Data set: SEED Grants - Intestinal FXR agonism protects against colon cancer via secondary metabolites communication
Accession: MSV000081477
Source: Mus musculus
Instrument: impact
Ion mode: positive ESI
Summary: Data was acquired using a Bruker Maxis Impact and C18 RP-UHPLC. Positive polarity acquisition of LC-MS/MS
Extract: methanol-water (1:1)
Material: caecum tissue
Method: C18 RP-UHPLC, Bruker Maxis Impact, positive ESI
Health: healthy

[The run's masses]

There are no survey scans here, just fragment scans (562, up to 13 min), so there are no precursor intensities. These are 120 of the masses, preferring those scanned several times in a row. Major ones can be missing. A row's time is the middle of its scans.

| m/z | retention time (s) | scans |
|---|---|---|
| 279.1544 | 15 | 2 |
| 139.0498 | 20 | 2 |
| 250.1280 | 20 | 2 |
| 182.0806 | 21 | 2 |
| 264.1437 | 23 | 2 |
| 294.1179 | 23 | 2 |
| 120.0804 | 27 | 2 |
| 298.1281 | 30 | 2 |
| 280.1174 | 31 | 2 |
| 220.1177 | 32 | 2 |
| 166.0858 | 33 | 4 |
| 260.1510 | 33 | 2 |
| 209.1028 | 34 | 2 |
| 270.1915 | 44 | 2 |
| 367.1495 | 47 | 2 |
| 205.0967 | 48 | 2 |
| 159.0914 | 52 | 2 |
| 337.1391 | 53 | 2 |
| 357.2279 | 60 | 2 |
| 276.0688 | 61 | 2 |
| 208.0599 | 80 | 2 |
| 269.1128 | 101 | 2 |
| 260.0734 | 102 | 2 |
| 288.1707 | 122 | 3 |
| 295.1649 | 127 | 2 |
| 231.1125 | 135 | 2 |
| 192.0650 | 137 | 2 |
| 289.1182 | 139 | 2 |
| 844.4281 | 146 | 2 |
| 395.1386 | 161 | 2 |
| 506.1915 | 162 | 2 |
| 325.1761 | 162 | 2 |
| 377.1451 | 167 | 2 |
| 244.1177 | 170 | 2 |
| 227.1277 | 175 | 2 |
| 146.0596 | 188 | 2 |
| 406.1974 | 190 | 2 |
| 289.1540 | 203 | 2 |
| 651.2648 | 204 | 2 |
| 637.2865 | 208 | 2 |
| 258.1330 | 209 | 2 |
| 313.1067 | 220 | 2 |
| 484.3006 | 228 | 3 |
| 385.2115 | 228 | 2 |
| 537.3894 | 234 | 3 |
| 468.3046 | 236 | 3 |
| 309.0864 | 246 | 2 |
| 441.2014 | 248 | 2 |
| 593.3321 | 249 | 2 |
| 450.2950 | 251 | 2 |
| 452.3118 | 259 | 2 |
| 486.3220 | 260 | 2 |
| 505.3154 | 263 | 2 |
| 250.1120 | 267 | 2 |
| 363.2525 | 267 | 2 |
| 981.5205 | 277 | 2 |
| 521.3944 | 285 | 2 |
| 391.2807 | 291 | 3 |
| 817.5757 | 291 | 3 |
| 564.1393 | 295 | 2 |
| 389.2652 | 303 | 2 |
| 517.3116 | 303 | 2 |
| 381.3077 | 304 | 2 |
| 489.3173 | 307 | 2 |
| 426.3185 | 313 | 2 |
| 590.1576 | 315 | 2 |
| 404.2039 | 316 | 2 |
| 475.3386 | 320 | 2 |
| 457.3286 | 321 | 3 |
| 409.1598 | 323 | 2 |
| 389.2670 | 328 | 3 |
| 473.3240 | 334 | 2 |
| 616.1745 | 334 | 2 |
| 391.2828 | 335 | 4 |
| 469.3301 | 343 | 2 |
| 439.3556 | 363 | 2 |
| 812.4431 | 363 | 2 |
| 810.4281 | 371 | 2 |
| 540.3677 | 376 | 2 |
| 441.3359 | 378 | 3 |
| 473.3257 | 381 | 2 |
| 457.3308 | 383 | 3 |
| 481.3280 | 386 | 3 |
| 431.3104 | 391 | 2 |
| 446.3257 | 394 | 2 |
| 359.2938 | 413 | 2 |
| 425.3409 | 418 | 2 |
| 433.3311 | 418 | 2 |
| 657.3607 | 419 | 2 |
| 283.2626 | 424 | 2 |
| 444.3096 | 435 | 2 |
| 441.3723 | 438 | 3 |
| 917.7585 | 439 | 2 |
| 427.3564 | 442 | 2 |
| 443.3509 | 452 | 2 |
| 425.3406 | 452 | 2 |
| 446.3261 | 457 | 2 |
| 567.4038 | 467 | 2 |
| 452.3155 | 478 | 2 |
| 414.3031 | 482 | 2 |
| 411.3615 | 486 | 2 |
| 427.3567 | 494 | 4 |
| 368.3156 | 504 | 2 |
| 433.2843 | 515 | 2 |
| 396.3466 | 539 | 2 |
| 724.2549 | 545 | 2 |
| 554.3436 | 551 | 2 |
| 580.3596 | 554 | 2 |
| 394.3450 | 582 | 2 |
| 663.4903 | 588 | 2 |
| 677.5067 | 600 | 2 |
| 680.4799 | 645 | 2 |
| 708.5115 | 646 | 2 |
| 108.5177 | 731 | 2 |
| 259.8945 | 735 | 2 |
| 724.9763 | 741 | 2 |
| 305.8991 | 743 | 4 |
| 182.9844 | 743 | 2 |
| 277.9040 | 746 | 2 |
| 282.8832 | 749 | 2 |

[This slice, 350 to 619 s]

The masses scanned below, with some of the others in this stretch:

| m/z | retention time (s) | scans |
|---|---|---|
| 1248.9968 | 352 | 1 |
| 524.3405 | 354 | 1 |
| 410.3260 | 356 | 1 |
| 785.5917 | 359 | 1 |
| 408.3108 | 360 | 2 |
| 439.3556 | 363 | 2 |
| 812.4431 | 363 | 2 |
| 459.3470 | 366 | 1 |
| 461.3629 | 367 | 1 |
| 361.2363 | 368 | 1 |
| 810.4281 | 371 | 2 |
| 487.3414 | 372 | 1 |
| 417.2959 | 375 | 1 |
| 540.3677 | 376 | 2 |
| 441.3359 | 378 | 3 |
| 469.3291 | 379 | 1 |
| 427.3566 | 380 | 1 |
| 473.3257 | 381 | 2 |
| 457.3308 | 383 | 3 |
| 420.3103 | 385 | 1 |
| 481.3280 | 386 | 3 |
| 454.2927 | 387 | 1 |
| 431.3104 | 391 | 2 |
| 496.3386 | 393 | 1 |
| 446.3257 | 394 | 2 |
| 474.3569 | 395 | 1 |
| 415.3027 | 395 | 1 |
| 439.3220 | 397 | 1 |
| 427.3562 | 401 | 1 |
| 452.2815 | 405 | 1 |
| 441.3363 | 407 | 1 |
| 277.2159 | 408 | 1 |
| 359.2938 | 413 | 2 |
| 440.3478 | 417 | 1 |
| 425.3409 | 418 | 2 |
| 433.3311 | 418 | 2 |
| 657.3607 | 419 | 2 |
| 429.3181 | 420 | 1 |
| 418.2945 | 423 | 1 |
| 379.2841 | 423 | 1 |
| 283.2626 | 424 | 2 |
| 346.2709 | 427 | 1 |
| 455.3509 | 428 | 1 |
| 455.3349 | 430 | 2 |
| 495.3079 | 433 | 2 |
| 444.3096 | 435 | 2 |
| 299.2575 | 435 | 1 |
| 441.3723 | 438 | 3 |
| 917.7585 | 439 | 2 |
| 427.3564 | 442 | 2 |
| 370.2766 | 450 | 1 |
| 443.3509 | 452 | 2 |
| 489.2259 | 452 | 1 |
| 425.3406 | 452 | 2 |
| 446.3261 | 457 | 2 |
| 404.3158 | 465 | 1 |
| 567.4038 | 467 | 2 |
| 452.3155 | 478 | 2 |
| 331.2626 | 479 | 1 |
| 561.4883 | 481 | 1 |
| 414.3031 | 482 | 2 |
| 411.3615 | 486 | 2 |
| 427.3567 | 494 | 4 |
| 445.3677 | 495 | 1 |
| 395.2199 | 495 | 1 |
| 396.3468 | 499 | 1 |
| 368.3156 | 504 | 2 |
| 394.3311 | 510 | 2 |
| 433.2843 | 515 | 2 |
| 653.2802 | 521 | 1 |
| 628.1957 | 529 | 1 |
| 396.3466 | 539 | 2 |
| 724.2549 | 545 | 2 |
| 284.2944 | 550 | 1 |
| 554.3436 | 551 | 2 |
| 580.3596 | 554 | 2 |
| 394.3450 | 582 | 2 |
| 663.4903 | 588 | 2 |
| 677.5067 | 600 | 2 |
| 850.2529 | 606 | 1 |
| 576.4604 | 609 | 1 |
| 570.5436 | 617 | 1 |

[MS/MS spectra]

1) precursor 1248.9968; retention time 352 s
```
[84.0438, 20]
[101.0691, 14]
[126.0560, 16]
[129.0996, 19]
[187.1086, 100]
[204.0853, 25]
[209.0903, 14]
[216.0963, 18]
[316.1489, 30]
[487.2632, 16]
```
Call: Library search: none. Formula: undetermined. Small ions: 84.0438 C4H6NO+. Possible markers: 84.0438 (glutamate or glutamine fragment).

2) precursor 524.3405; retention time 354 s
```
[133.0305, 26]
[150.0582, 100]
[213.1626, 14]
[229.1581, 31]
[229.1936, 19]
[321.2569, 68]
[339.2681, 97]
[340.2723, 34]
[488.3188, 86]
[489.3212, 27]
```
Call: [M+H]+ of Met-DCA (C29H49NO5S); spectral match. CSCCC(NC(=O)CCC(C)C1CCC2C3CCC4CC(O)CCC4(C)C3CC(O)C12C)C(=O)O The spectrum does not separate it from Met-CDCA (CSCCC(NC(=O)CCC(C)C1CCC2C3C(O)CC4CC(O)CCC4(C)C3CCC12C)C(=O)O).
Peak formulas, by exact mass: m/z 488.3188 C29H46NO3S+ (loss of 2 H2O); m/z 339.2681 C24H35O+; m/z 229.1936 C17H25+; m/z 229.1581 C16H21O+; m/z 213.1626 C16H21+; m/z 150.0582 C5H12NO2S+; m/z 133.0305 C5H9O2S+

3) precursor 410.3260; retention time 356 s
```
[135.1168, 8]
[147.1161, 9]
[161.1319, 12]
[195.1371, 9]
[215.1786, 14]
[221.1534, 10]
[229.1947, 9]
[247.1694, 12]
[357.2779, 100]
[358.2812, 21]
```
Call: [M+NH4]+ of C24H40O4. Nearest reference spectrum Deoxycholic acid, CC(CCC(=O)O)C1CCC2C3CCC4CC(O)CCC4(C)C3CC(O)C12C; the fit is partial, so an isomer is as likely. Alternative with the same formula: ChenoDeoxyCholic acid (CC(CCC(=O)O)C1CCC2C3C(O)CC4CC(O)CCC4(C)C3CCC12C).
Peak formulas, by exact mass: m/z 357.2779 C24H37O2+ (loss of 2 H2O + NH3); m/z 221.1534 C14H21O2+; m/z 215.1786 C16H23+; m/z 195.1371 C12H19O2+; m/z 161.1319 C12H17+; m/z 147.1161 C11H15+; m/z 135.1168 C10H15+

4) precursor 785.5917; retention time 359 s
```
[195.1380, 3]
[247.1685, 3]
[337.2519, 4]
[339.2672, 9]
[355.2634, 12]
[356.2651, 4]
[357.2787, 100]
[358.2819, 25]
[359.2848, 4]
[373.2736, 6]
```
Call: Comes out with scan 3, and together they fit one molecule, C24H40O4, as [M+NH4]+ there and [2M+H]+ here. That would make the ion C48H81O8+.
Peak formulas, by exact mass: m/z 373.2736 C24H37O3+; m/z 357.2787 C24H37O2+; m/z 355.2634 C24H35O2+; m/z 339.2672 C24H35O+; m/z 337.2519 C24H33O+

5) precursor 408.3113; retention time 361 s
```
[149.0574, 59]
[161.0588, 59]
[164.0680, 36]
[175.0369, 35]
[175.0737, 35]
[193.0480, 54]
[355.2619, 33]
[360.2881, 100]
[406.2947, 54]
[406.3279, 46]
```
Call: Best ion formula, uncertain: C24H42NO4+.

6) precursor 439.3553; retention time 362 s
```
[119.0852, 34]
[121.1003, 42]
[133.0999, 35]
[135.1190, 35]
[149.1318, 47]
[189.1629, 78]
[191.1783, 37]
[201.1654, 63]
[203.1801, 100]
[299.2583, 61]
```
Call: Ion formula C30H47O2+; adduct and structure open. (p = 1.00).
Peak formulas, by exact mass: m/z 203.1801 C15H23+; m/z 191.1783 C14H23+; m/z 189.1629 C14H21+; m/z 149.1318 C11H17+; m/z 133.0999 C10H13+; m/z 121.1003 C9H13+; m/z 119.0852 C9H11+

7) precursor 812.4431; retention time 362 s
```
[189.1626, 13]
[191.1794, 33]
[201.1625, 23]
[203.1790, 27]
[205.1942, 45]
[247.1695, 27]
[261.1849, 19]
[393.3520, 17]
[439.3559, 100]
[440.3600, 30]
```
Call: Likely formula C41H62O15 ([M+NH4]+, ion C41H66NO15+). (p = 0.91). Likely class: Prenol lipids.
Peak formulas, by exact mass: m/z 439.3559 C30H47O2+; m/z 393.3520 C29H45+; m/z 261.1849 C17H25O2+; m/z 247.1695 C16H23O2+; m/z 205.1942 C15H25+; m/z 203.1790 C15H23+; m/z 201.1625 C15H21+; m/z 191.1794 C14H23+; m/z 189.1626 C14H21+
Ranked candidates for C41H62O15 [M+NH4]+: Betavulgaroside IV, CC1(C)CCC2(C(=O)O)CCC3(C)C(=CCC4C5(C)CCC(OC6OC(C(=O)O)C(O)C(OC(OCC(=O)O)C(O)C(=O)O)C6O)C(C)(C)C5CCC43C)C2C1 (48%); CC1C(OC2OC(C(=O)O)C(O)C(O)C2OC2OC(C(=O)O)C(O)C(O)C2O)CCC2(C)C1CCC1(C)C2CC=C2C3CC(C)(C(=O)O)CCC3(C)CCC21C (9%); something else (43%)

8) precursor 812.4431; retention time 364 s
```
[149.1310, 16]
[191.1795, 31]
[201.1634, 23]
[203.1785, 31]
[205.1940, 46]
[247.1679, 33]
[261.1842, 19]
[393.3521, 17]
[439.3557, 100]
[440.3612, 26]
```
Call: [M+NH4]+ of C41H62O15; a weak lead is Betavulgaroside IV, CC1(C)CCC2(C(=O)O)CCC3(C)C(=CCC4C5(C)CCC(OC6OC(C(=O)O)C(O)C(OC(OCC(=O)O)C(O)C(=O)O)C6O)C(C)(C)C5CCC43C)C2C1 or something close to it. (p = 0.51).
Peak formulas, by exact mass: m/z 439.3557 C30H47O2+; m/z 393.3521 C29H45+; m/z 261.1842 C17H25O2+; m/z 247.1679 C16H23O2+; m/z 205.1940 C15H25+; m/z 203.1785 C15H23+; m/z 201.1634 C15H21+; m/z 191.1795 C14H23+
Ranked candidates for C41H62O15 [M+NH4]+: Betavulgaroside IV, CC1(C)CCC2(C(=O)O)CCC3(C)C(=CCC4C5(C)CCC(OC6OC(C(=O)O)C(O)C(OC(OCC(=O)O)C(O)C(=O)O)C6O)C(C)(C)C5CCC43C)C2C1 (43%); CC1C(OC2OC(C(=O)O)C(O)C(O)C2OC2OC(C(=O)O)C(O)C(O)C2O)CCC2(C)C1CCC1(C)C2CC=C2C3CC(C)(C(=O)O)CCC3(C)CCC21C (7%); something else (50%)

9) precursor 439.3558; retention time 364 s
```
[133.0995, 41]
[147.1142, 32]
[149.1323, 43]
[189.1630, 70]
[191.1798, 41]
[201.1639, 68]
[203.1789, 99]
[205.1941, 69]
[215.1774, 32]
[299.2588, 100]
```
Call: Ion formula C30H47O2+; adduct and structure open. (p = 1.00). Likely class: Prenol lipids.
Peak formulas, by exact mass: m/z 205.1941 C15H25+; m/z 203.1789 C15H23+; m/z 201.1639 C15H21+; m/z 191.1798 C14H23+; m/z 189.1630 C14H21+; m/z 149.1323 C11H17+

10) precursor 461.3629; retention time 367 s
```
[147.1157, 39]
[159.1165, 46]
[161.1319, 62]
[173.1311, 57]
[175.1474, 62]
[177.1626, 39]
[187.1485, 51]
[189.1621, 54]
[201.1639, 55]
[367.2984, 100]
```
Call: Ion formula C29H49O4+; adduct and structure open. (p = 1.00).
Peak formulas, by exact mass: m/z 367.2984 C26H39O+; m/z 201.1639 C15H21+; m/z 189.1621 C14H21+; m/z 187.1485 C14H19+; m/z 177.1626 C13H21+; m/z 175.1474 C13H19+; m/z 173.1311 C13H17+; m/z 161.1319 C12H17+; m/z 159.1165 C12H15+; m/z 147.1157 C11H15+

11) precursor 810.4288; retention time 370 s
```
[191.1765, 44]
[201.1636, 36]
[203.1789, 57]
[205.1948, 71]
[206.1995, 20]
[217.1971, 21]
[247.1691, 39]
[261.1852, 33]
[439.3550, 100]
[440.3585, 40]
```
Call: Best ion formula, uncertain: C41H64NO15+. (p = 0.62).
Peak formulas, by exact mass: m/z 439.3550 C30H47O2+; m/z 261.1852 C17H25O2+; m/z 247.1691 C16H23O2+; m/z 205.1948 C15H25+; m/z 203.1789 C15H23+; m/z 201.1636 C15H21+
Ranked candidates for C41H60O15 [M+NH4]+: Betavulgaroside II, CC1(C)CCC2(C(=O)O)CCC3(C)C(=CCC4C5(C)CCC(OC6OC(C(=O)O)C7OC(O)(C(=O)O)C(OCC(=O)O)OC7C6O)C(C)(C)C5CCC43C)C2C1 (19%); CC1(C)CCC2(C(=O)OC3OC(C(=O)O)C(O)C(O)C3O)CCC3(C)C(=CCC4C5(C)CCC(OC6OC(C(=O)O)C(=O)OC6O)C(C)(C)C5CCC43C)C2C1 (in silico) (3%); something else (78%)

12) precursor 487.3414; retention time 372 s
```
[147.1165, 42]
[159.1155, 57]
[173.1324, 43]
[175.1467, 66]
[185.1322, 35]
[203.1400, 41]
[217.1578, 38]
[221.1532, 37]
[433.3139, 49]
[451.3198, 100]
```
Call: Ion formula C30H47O5+; adduct and structure open. (p = 1.00).
Peak formulas, by exact mass: m/z 451.3198 C30H43O3+ (loss of 2 H2O); m/z 221.1532 C14H21O2+; m/z 217.1578 C15H21O+; m/z 185.1322 C14H17+; m/z 175.1467 C13H19+; m/z 173.1324 C13H17+; m/z 159.1155 C12H15+; m/z 147.1165 C11H15+

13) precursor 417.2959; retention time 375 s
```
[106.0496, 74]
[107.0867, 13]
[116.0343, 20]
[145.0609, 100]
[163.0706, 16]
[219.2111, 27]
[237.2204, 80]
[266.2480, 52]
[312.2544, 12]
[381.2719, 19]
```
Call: Likely formula C21H40N2O6 ([M+H]+, ion C21H41N2O6+). (p = 0.94).
Peak formulas, by exact mass: m/z 381.2719 C21H37N2O4+ (loss of 2 H2O); m/z 312.2544 C18H34NO3+; m/z 266.2480 C17H32NO+; m/z 237.2204 C16H29O+; m/z 219.2111 C16H27+; m/z 163.0706 C5H11N2O4+; m/z 145.0609 C5H9N2O3+; m/z 116.0343 C4H6NO3+; m/z 106.0496 C3H8NO3+
Ranked candidates for C21H40N2O6 [M+H]+: CCCCCCCCCCCCCC(O)CC(=O)NCC(=O)NC(CO)C(=O)O (in silico) (18%); CC(C)CCCCCCCCCCC(O)CC(=O)NCC(=O)NC(CO)C(=O)O (in silico) (4%); something else (78%)

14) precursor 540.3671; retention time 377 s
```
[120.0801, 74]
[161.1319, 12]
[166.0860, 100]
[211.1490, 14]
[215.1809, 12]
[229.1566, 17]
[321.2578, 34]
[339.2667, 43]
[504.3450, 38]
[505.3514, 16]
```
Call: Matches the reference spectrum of Phe-DCA. Formula C33H49NO5, ion [M+H]+, structure CC(CCC(=O)NC(Cc1ccccc1)C(=O)O)C1CCC2C3CCC4CC(O)CCC4(C)C3CC(O)C12C. Alternative with the same formula: Phenylalanine conjugated chenodeoxycholic acid (CC(CCC(=O)NC(Cc1ccccc1)C(=O)O)C1CCC2C3C(O)CC4CC(O)CCC4(C)C3CCC12C).
Peak formulas, by exact mass: m/z 505.3514 C33H47NO3+•; m/z 504.3450 C33H46NO3+ (loss of 2 H2O); m/z 339.2667 C24H35O+; m/z 321.2578 C24H33+; m/z 229.1566 C16H21O+; m/z 166.0860 C9H12NO2+; m/z 161.1319 C12H17+; m/z 120.0801 C8H10N+

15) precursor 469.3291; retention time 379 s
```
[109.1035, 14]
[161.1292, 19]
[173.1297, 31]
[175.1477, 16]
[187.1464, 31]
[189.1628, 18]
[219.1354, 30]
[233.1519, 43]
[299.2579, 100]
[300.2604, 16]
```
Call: Ion formula C30H45O4+; adduct and structure open. (p = 0.92).
Peak formulas, by exact mass: m/z 299.2579 C18H35O3+; m/z 233.1519 C15H21O2+; m/z 189.1628 C14H21+; m/z 187.1464 C14H19+; m/z 175.1477 C13H19+

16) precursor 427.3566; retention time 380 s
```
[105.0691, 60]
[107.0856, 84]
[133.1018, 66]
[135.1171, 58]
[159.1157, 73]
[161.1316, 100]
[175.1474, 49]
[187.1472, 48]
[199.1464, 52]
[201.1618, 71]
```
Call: Ion formula C29H47O2+; adduct and structure open. (p = 1.00).
Peak formulas, by exact mass: m/z 199.1464 C15H19+; m/z 187.1472 C14H19+; m/z 175.1474 C13H19+; m/z 161.1316 C12H17+; m/z 159.1157 C12H15+; m/z 135.1171 C10H15+; m/z 107.0856 C8H11+; m/z 105.0691 C8H9+

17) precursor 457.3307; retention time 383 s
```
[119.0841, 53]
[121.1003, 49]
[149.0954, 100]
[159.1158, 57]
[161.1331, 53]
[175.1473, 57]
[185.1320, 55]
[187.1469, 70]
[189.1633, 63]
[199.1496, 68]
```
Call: Ion formula C29H45O4+; adduct and structure open. (p = 1.00).
Peak formulas, by exact mass: m/z 189.1633 C14H21+; m/z 187.1469 C14H19+; m/z 185.1320 C14H17+; m/z 175.1473 C13H19+; m/z 159.1158 C12H15+; m/z 149.0954 C10H13O+; m/z 121.1003 C9H13+

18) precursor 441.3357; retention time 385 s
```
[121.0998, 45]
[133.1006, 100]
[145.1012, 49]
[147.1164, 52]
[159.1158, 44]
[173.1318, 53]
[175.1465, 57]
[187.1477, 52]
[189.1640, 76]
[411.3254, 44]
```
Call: Ion formula C29H45O3+; adduct and structure open. (p = 1.00).
Peak formulas, by exact mass: m/z 411.3254 C28H43O2+ (loss of CH2O); m/z 189.1640 C14H21+; m/z 187.1477 C14H19+; m/z 173.1318 C13H17+; m/z 159.1158 C12H15+; m/z 147.1164 C11H15+; m/z 145.1012 C11H13+; m/z 133.1006 C10H13+

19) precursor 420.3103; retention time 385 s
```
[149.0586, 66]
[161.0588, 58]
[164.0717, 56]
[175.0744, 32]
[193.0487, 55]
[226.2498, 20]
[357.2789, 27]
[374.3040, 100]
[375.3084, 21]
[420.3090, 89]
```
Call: Likely formula C25H41NO4 ([M+H]+, ion C25H42NO4+). (p = 0.92).
Peak formulas, by exact mass: m/z 420.3090 C25H42NO4+ (precursor); m/z 374.3040 C24H40NO2+ (loss of CH2O2); m/z 357.2789 C24H37O2+ (loss of CH5NO2); m/z 193.0487 C10H9O4+; m/z 175.0744 C11H11O2+; m/z 161.0588 C10H9O2+; m/z 149.0586 C9H9O2+
Ranked candidates for C25H41NO4 [M+H]+: CCCCCCCCCCCCCCCC1NC(C(=O)O)Cc2cc(O)c(O)cc21 (in silico) (16%); something else (84%)

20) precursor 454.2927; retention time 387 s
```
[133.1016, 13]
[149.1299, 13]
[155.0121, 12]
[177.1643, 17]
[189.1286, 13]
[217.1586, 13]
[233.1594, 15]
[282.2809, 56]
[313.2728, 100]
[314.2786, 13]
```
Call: LPE 16:0, C21H44NO7P, [M+H]+; lysophosphatidylethanolamine by its class-specific fragments.
Peak formulas, by exact mass: m/z 313.2728 C19H37O3+; m/z 217.1586 C15H21O+; m/z 177.1643 C13H21+; m/z 133.1016 C10H13+

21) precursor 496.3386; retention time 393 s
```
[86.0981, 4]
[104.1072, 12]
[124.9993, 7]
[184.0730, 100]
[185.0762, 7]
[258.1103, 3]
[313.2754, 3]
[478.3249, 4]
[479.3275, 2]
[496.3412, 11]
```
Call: Level 3: LPC 16:0 | C24H50NO7P | [M+H]+.
Peak formulas, by exact mass: m/z 496.3412 C24H51NO7P+ (precursor); m/z 184.0730 C5H15NO4P+; m/z 124.9993 C2H6O4P+; m/z 104.1072 C5H14NO+

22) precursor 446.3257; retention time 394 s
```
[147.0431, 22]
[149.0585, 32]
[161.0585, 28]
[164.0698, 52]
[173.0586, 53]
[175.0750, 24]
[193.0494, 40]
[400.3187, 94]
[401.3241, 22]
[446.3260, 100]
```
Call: Ion formula C27H44NO4+; adduct and structure open. (p = 0.97).
Peak formulas, by exact mass: m/z 446.3260 C27H44NO4+ (precursor); m/z 400.3187 C26H42NO2+ (loss of CH2O2); m/z 193.0494 C10H9O4+; m/z 175.0750 C11H11O2+; m/z 173.0586 C11H9O2+; m/z 164.0698 C9H10NO2+; m/z 161.0585 C10H9O2+; m/z 149.0585 C9H9O2+; m/z 147.0431 C9H7O2+

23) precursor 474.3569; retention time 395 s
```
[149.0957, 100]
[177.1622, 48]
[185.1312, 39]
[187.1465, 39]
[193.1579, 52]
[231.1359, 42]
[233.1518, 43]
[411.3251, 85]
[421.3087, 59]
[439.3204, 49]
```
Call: Ion formula C29H48NO4+; adduct and structure open. (p = 1.00).
Peak formulas, by exact mass: m/z 439.3204 C29H43O3+ (loss of H2O + NH3); m/z 421.3087 C29H41O2+ (loss of 2 H2O + NH3); m/z 411.3251 C28H43O2+ (loss of CH5NO2); m/z 233.1518 C15H21O2+; m/z 231.1359 C15H19O2+; m/z 193.1579 C13H21O+; m/z 187.1465 C14H19+; m/z 185.1312 C14H17+; m/z 177.1622 C13H21+; m/z 149.0957 C10H13O+

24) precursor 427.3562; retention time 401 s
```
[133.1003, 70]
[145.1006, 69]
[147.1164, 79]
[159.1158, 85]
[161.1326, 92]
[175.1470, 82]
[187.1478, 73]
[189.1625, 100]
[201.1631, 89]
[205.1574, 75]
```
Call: Ion formula C29H47O2+; adduct and structure open. (p = 1.00).
Peak formulas, by exact mass: m/z 205.1574 C14H21O+; m/z 201.1631 C15H21+; m/z 189.1625 C14H21+; m/z 187.1478 C14H19+; m/z 175.1470 C13H19+; m/z 161.1326 C12H17+; m/z 159.1158 C12H15+; m/z 147.1164 C11H15+; m/z 145.1006 C11H13+; m/z 133.1003 C10H13+

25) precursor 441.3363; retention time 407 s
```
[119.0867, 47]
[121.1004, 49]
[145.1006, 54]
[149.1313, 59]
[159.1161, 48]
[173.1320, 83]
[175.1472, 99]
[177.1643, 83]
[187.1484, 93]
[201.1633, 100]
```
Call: Level 4: C29H45O3+.
Peak formulas, by exact mass: m/z 201.1633 C15H21+; m/z 187.1484 C14H19+; m/z 177.1643 C13H21+; m/z 175.1472 C13H19+; m/z 173.1320 C13H17+; m/z 159.1161 C12H15+; m/z 149.1313 C11H17+; m/z 145.1006 C11H13+; m/z 121.1004 C9H13+

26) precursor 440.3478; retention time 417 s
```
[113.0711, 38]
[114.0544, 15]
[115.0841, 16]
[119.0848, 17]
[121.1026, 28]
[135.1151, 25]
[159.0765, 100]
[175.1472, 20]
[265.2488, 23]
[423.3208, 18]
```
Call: Likely formula C24H45N3O4 ([M+H]+, ion C24H46N3O4+). (p = 0.90).
Peak formulas, by exact mass: m/z 423.3208 C24H43N2O4+ (loss of NH3); m/z 175.1472 C13H19+; m/z 159.0765 C6H11N2O3+; m/z 119.0848 C9H11+; m/z 114.0544 C5H8NO2+; m/z 113.0711 C5H9N2O+

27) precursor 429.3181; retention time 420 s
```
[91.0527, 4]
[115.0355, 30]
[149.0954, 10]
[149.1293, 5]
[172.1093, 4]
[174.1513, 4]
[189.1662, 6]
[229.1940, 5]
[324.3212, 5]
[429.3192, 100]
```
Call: Best ion formula, uncertain: C22H46NaO6+. (p = 0.52).
Peak formulas, by exact mass: m/z 429.3192 C22H46NaO6+ (precursor); m/z 229.1940 C17H25+; m/z 149.0954 C10H13O+; m/z 115.0355 C3H8NaO3+

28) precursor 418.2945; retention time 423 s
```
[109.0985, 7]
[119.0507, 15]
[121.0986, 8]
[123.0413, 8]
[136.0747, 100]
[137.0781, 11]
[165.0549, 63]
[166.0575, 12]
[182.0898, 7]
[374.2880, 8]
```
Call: Probably FA 16:1 amide of tyrosine, C25H39NO4, as [M+H]+. (p = 0.76).
Peak formulas, by exact mass: m/z 165.0549 C9H9O3+; m/z 136.0747 C8H10NO+

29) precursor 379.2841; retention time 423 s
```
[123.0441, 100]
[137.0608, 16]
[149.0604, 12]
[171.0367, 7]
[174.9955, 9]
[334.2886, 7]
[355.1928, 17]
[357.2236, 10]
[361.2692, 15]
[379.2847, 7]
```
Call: Ion formula C23H39O4+; adduct and structure open. (p = 0.95).
Peak formulas, by exact mass: m/z 379.2847 C23H39O4+ (precursor); m/z 123.0441 C7H7O2+

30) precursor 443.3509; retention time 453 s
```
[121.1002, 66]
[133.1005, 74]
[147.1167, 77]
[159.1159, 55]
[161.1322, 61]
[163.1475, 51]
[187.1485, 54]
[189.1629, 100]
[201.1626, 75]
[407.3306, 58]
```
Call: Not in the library, but it fragments like Soyaspongenol C (CC1(C)C=CC2(C)CCC3(C)C(=CCC4C5(C)CCC(O)C(C)(CO)C5CCC43C)C2C1) offset by +1.9793 = +O -CH2. Ion C29H47O3+, neutral C29H46O3. The scaffold is a hypothesis.
Peak formulas, by exact mass: m/z 201.1626 C15H21+; m/z 189.1629 C14H21+; m/z 187.1485 C14H19+; m/z 163.1475 C12H19+; m/z 161.1322 C12H17+; m/z 159.1159 C12H15+; m/z 147.1167 C11H15+; m/z 133.1005 C10H13+; m/z 121.1002 C9H13+

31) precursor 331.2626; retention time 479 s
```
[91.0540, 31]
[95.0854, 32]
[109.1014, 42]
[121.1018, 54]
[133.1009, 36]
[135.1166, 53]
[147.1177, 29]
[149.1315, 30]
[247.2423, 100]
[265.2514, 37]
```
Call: Ion formula C22H35O2+; adduct and structure open. (p = 1.00).
Peak formulas, by exact mass: m/z 265.2514 C18H33O+ (loss of C4H2O); m/z 247.2423 C18H31+ (loss of C4H4O2); m/z 149.1315 C11H17+; m/z 135.1166 C10H15+; m/z 133.1009 C10H13+; m/z 109.1014 C8H13+; m/z 95.0854 C7H11+; m/z 91.0540 C7H7+

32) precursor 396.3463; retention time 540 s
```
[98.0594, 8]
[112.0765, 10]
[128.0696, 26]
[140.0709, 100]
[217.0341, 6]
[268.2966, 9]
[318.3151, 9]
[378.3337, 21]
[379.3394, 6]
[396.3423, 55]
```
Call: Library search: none. Candidate ion formulas, none certain: C24H46NO3+ 0.93. Top candidate: [M+H]+ of C24H45NO3. If C24H46NO3+: fragments: 378.3337 C24H44NO2+, 318.3151 C22H40N+, 140.0709 C7H10NO2+, 128.0696 C6H10NO2+, 98.0594 C5H8NO+. Mass differences fit H2O to 378.3337.

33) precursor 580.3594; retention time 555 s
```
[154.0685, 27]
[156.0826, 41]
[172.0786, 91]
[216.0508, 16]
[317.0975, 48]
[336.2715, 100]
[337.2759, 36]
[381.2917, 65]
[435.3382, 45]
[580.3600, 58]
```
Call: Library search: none. Formula: undetermined.

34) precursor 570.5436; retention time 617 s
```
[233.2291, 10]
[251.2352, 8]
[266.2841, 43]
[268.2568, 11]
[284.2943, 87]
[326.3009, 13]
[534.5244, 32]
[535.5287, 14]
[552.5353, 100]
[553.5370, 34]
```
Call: Likely formula C35H71NO4 ([M+H]+, ion C35H72NO4+). (p = 0.92).
Peak formulas, by exact mass: m/z 552.5353 C35H70NO3+ (loss of H2O); m/z 534.5244 C35H68NO2+ (loss of 2 H2O); m/z 284.2943 C18H38NO+; m/z 266.2841 C18H36N+; m/z 251.2352 C17H31O+

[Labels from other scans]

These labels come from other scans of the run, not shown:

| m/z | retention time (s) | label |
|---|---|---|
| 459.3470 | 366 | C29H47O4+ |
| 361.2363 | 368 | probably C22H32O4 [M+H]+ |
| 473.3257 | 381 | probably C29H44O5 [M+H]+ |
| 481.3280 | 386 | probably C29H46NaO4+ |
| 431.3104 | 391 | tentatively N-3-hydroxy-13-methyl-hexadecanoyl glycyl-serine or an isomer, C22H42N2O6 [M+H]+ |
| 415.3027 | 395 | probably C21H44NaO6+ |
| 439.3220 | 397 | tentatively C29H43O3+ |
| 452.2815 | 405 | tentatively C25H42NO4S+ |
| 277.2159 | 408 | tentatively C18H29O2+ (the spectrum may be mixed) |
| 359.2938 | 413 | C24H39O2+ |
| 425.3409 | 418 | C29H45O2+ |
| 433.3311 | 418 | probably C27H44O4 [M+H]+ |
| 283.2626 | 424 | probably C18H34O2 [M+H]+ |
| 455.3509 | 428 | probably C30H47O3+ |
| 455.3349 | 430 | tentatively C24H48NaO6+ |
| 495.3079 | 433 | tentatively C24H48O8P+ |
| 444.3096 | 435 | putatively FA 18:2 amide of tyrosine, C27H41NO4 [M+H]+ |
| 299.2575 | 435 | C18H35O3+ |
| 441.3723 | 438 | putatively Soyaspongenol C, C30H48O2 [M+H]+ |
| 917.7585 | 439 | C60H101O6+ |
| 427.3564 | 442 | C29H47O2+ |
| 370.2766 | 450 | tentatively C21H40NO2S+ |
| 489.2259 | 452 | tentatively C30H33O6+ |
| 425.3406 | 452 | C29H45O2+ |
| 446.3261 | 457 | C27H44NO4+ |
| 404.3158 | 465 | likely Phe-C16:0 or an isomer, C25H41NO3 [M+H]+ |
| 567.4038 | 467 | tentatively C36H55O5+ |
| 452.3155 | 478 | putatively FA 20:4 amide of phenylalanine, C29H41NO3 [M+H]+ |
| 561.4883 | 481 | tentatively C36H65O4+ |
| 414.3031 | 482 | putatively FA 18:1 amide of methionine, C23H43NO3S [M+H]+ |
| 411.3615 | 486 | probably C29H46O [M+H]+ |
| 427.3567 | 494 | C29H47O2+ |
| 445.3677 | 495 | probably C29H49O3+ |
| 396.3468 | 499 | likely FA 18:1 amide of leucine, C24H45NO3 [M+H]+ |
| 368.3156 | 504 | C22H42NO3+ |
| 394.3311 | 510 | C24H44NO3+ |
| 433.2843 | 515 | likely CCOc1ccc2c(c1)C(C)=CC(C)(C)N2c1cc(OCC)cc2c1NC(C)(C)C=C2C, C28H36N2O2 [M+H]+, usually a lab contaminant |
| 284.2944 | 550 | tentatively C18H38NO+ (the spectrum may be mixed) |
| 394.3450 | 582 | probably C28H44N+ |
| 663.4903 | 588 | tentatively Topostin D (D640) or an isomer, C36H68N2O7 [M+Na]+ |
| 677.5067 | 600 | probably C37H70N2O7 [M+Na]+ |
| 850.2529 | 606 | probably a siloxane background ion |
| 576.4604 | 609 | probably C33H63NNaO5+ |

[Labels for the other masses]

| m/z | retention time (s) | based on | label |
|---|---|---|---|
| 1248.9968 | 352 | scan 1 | not assigned |
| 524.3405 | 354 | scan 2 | putatively Met-DCA or an isomer, C29H49NO5S [M+H]+ |
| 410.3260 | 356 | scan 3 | tentatively Deoxycholic acid or an isomer, C24H40O4 [M+NH4]+ |
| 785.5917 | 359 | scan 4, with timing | probably [2M+H]+ of the molecule that gives 410.3260 (tentatively Deoxycholic acid or an isomer) |
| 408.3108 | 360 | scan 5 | tentatively C24H42NO4+ |
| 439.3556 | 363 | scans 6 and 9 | C30H47O2+ |
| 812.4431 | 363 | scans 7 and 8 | tentatively Betavulgaroside IV or an isomer, C41H62O15 [M+NH4]+ |
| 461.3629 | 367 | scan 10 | C29H49O4+ |
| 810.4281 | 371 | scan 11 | tentatively C41H64NO15+ |
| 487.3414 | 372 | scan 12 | C30H47O5+ |
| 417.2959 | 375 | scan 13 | probably C21H40N2O6 [M+H]+ |
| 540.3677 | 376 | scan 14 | putatively Phe-DCA or an isomer, C33H49NO5 [M+H]+ |
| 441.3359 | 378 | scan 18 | C29H45O3+ |
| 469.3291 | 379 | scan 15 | C30H45O4+ |
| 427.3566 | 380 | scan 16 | C29H47O2+ |
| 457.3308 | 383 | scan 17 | C29H45O4+ |
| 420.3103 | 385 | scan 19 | probably C25H41NO4 [M+H]+ |
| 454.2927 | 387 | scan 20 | LPE 16:0, C21H44NO7P [M+H]+ |
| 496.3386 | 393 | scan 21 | LPC 16:0, C24H50NO7P [M+H]+ |
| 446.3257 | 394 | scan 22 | C27H44NO4+ |
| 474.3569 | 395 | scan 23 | C29H48NO4+ |
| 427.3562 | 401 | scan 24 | C29H47O2+ |
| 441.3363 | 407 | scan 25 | C29H45O3+ |
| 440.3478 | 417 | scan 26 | probably C24H45N3O4 [M+H]+ |
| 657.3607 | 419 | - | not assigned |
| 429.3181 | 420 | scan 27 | tentatively C22H46NaO6+ |
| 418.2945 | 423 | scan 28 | likely FA 16:1 amide of tyrosine, C25H39NO4 [M+H]+ |
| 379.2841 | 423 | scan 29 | C23H39O4+ |
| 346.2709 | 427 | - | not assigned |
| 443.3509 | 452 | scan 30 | C29H47O3+ |
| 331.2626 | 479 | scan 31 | C22H35O2+ |
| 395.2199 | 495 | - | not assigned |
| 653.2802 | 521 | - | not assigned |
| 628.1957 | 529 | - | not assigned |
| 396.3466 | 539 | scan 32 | not assigned |
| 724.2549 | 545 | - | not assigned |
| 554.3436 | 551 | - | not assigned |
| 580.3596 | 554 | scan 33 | not assigned |
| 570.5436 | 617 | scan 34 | probably C35H71NO4 [M+H]+ |

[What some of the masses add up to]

- At 356 s, 2 masses probably come from one molecule, tentatively Deoxycholic acid or an isomer (C24H40O4): 410.3260 [M+NH4]+ and 785.5917 [2M+H]+.